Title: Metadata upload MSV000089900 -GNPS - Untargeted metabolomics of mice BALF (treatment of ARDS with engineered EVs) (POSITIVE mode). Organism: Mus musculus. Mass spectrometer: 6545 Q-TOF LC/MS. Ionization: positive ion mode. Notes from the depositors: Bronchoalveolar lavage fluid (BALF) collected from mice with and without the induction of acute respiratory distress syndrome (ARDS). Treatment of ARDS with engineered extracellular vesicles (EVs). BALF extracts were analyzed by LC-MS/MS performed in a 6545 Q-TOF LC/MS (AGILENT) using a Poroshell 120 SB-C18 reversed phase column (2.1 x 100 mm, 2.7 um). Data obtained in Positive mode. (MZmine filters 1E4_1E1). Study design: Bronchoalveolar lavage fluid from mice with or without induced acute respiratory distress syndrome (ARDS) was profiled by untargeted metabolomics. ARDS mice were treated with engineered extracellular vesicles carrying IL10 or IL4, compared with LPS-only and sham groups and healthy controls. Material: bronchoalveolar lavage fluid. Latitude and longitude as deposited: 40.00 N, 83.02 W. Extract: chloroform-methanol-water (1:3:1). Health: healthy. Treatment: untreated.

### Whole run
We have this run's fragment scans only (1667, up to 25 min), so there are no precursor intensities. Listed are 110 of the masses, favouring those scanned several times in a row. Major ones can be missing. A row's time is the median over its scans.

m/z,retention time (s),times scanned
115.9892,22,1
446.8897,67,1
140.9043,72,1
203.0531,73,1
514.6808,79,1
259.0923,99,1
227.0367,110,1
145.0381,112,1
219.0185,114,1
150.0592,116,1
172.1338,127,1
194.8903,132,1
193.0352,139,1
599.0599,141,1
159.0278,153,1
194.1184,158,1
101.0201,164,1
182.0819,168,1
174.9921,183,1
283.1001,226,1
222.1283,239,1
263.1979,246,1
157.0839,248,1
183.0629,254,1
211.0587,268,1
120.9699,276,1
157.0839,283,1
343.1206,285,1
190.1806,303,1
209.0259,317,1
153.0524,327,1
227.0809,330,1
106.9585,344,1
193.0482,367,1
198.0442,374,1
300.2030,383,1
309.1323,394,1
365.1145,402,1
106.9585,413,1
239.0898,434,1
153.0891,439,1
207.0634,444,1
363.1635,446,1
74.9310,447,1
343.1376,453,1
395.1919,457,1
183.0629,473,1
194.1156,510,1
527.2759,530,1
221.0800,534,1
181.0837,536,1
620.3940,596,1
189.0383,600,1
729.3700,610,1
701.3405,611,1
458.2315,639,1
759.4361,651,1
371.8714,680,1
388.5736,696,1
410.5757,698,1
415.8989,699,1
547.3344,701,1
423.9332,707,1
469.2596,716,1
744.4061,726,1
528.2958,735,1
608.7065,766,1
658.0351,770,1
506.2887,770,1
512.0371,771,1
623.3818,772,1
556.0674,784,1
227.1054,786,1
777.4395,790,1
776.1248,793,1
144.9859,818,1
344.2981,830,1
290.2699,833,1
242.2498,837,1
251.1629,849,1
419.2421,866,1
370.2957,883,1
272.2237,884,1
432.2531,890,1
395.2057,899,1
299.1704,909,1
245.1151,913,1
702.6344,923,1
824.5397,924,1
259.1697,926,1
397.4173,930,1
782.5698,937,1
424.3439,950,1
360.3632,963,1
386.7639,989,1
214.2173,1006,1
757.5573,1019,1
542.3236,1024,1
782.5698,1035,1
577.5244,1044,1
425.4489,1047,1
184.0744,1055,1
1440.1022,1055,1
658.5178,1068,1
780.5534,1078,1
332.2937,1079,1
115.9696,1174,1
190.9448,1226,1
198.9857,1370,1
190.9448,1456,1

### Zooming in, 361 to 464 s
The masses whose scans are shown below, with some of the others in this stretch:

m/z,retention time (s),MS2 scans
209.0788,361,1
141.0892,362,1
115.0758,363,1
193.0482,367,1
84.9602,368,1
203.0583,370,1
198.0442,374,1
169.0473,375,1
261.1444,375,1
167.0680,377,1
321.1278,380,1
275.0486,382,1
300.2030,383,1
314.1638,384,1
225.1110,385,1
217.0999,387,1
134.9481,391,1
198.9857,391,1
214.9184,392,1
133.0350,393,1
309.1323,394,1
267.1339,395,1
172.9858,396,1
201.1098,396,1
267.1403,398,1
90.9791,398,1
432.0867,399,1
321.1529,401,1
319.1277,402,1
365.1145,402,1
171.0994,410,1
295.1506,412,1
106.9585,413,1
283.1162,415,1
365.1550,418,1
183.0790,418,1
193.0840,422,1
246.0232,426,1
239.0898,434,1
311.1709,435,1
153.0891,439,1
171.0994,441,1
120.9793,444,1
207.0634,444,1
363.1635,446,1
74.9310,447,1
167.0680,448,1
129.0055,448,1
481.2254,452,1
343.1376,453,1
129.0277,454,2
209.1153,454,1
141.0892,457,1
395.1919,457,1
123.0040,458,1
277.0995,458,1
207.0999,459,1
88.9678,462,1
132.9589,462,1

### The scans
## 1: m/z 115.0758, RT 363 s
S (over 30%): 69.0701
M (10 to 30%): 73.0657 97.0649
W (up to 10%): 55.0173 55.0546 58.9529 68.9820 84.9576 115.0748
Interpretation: Peaks explained: 97.0649 C6H9O+, 73.0657 C4H9O+, 69.0701 C5H9+, 55.0546 C4H7+. C6H11O2+; most likely C6H10O2 as [M+H]+. No structure assigned.
Candidates for C6H10O2 [M+H]+, with the chance of each:
- 0.38 Caprolactone, O=C1CCCCCO1
- 0.07 5-Hexanolide, CC1CCCC(=O)O1
- 0.05 Gamma-Caprolactone, CCC1CCC(=O)O1
- 0.50 not listed

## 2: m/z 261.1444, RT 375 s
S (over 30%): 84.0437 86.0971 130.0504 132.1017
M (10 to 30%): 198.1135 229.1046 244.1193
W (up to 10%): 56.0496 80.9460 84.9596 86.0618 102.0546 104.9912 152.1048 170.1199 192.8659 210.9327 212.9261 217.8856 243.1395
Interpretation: Losses: C5H7NO3 (pyroglutamic acid) to 132.1017. Characteristic ions: 86.0971 leucine/isoleucine immonium. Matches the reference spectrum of gamma-Glutamylleucine. Formula C11H20N2O5, ion [M+H]+, structure CC(C)CC(NC(=O)CCC(N)C(=O)O)C(=O)O. A positional isomer or stereoisomer could give the same spectrum. Compound class: Organic acids and derivatives > Carboxylic acids and derivatives.

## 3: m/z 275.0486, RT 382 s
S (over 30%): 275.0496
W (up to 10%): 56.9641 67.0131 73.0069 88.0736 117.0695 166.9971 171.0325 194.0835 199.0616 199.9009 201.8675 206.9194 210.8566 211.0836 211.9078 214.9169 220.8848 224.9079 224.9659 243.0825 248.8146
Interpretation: [M+H]+ of C13H10N2O3S; best candidate, uncertain: Ensulizole, O=S(=O)(O)c1ccc2nc(-c3ccccc3)[nH]c2c1.

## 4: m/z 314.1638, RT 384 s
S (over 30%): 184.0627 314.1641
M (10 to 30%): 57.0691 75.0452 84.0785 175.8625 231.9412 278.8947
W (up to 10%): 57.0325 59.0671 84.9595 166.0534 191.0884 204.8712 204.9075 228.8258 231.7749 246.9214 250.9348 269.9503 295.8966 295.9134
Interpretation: Assigned product ions: 166.0534 C5H12NO3S+, 75.0452 C3H7O2+, 57.0691 C4H9+. Tentative composition C12H28NO6S+.

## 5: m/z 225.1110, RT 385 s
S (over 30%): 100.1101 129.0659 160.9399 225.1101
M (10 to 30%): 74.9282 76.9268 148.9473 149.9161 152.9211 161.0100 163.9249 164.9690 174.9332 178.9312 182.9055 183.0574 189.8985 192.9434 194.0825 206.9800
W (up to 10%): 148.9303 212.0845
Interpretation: No confident formula. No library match.

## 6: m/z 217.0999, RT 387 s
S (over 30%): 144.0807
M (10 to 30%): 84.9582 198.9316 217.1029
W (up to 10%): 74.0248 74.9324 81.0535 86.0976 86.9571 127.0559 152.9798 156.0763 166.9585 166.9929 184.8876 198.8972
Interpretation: No confident formula. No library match.

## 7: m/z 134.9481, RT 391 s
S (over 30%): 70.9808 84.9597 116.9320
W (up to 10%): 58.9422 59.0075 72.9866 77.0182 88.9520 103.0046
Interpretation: Reads as inorganic or metal-containing ion.

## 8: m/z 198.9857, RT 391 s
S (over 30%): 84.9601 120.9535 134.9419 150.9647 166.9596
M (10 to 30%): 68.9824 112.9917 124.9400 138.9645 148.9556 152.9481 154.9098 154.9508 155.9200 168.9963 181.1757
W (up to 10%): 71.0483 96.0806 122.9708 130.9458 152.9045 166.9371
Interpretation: Reads as inorganic or metal-containing ion.

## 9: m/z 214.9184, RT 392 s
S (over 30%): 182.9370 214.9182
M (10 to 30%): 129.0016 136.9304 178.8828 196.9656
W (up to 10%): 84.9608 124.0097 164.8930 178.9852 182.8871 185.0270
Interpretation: Reads as inorganic or metal-containing ion. A better scan would help confirm this.

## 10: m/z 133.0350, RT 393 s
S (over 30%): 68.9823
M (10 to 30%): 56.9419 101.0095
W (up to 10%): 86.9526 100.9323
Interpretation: Reads as magnesium adduct ion (MgC3H9O4+).

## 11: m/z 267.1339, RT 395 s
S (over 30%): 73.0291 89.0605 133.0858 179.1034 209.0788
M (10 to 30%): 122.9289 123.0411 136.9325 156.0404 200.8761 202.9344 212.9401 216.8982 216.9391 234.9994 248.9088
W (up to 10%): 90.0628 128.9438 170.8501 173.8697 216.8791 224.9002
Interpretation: Tentative composition C13H19N2O4+. This spectrum alone may not be enough to confirm it.

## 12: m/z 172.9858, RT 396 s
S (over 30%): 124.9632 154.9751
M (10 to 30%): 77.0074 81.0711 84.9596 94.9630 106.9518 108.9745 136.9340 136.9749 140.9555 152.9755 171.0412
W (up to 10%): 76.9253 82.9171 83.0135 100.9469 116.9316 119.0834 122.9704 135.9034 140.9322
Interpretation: Reads as inorganic or metal-containing ion.

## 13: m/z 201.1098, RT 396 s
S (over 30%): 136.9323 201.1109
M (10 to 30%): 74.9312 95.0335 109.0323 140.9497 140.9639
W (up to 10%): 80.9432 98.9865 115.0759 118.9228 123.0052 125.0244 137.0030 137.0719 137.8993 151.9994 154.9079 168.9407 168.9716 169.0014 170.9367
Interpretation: Reads as inorganic or metal-containing ion. A better scan would help confirm this.

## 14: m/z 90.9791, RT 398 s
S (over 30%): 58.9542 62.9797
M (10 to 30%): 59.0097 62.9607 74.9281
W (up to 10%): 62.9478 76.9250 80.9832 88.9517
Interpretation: Reads as inorganic or metal-containing ion.

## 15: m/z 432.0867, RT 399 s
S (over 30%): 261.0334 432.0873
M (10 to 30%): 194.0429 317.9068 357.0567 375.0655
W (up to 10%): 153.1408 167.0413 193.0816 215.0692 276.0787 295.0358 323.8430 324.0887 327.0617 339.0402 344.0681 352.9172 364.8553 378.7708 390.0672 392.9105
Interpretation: Tentative formulas, best first: C19H18N3O7S+ 0.50. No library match.

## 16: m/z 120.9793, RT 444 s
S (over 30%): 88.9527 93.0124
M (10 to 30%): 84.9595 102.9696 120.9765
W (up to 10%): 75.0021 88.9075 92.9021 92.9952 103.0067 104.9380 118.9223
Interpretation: Losses from the precursor: H2O to 102.9696, CH4O to 88.9527. No confident formula. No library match.

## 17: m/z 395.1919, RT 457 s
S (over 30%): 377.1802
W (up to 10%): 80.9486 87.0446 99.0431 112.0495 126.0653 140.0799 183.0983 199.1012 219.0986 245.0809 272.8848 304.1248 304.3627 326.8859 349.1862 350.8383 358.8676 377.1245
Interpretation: Losses from the precursor: H2O to 377.1802. Assigned ions: 377.1802 C16H26N4NaO5+, 87.0446 C4H7O2+. Tentative composition C16H28N4NaO6+.

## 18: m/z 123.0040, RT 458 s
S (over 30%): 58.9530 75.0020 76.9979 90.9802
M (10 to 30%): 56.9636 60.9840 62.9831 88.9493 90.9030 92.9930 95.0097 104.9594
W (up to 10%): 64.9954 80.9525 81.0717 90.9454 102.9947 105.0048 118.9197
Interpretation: Losses from the precursor: CO to 95.0097, CH2O to 92.9930, CH2O2 to 76.9979, C2H4O2 to 62.9831. No confident formula. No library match.

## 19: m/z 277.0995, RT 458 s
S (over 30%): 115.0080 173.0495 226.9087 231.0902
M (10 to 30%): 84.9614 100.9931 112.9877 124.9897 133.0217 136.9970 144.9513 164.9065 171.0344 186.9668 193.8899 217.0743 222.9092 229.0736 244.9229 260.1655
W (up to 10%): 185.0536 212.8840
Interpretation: Reads as calcium adduct ion (CaC10H21O6+). A better scan would help confirm this.

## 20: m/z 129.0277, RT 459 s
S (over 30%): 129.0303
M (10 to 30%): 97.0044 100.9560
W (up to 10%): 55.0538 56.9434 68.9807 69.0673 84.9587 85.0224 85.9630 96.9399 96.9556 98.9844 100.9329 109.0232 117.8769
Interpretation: Reads as inorganic or metal-containing ion.

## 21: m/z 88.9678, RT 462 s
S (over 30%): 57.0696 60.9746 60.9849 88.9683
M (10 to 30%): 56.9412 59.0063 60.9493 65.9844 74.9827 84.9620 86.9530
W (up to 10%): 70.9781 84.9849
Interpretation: Reads as inorganic or metal-containing ion. A better scan would help confirm this.

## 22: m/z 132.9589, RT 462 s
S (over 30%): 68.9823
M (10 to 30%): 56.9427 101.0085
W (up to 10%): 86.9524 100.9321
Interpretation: Reads as inorganic or metal-containing ion.

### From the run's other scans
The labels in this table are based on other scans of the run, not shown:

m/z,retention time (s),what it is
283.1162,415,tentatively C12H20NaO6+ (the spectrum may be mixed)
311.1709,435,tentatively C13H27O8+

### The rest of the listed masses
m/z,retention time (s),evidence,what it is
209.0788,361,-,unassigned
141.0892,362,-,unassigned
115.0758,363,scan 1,probably C6H10O2 [M+H]+
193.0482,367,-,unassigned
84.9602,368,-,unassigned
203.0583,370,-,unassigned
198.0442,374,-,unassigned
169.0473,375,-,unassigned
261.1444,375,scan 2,"putatively gamma-Glutamylleucine or an isomer, C11H20N2O5 [M+H]+"
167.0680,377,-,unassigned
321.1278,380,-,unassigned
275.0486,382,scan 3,"tentatively Ensulizole, C13H10N2O3S [M+H]+, usually a lab contaminant"
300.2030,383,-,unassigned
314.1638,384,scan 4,tentatively C12H28NO6S+
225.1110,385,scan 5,unassigned
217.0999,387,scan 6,unassigned
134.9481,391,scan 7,probably an inorganic or metal-containing ion
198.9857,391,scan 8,probably an inorganic or metal-containing ion
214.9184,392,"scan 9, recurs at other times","probably an inorganic or metal-containing ion (perhaps background, or a peak's tail)"
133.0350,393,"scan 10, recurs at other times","probably a magnesium adduct ion (perhaps background, or a peak's tail)"
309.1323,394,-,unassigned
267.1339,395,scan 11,tentatively C13H19N2O4+
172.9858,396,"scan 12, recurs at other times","probably an inorganic or metal-containing ion (perhaps background, or a peak's tail)"
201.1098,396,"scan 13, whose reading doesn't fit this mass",unassigned
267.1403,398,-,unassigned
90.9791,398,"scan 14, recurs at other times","probably an inorganic or metal-containing ion (perhaps background, or a peak's tail)"
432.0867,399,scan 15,unassigned
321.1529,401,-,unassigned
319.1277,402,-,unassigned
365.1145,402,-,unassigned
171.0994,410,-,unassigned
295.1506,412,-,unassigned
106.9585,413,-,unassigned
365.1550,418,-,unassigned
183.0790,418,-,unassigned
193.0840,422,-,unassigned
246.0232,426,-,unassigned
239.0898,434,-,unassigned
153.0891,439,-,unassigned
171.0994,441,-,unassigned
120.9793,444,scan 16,unassigned
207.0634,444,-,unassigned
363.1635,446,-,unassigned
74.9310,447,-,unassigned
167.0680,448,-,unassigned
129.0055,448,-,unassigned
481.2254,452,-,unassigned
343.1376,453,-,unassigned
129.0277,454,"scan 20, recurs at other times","probably an inorganic or metal-containing ion (perhaps background, or a peak's tail)"
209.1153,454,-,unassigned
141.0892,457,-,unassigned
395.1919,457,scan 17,tentatively C16H28N4NaO6+
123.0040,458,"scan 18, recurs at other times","unassigned (perhaps background, or a peak's tail)"
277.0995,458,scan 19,probably a calcium adduct ion
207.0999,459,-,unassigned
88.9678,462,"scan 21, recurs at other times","probably an inorganic or metal-containing ion (perhaps background, or a peak's tail)"
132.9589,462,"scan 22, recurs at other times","probably an inorganic or metal-containing ion (perhaps background, or a peak's tail)"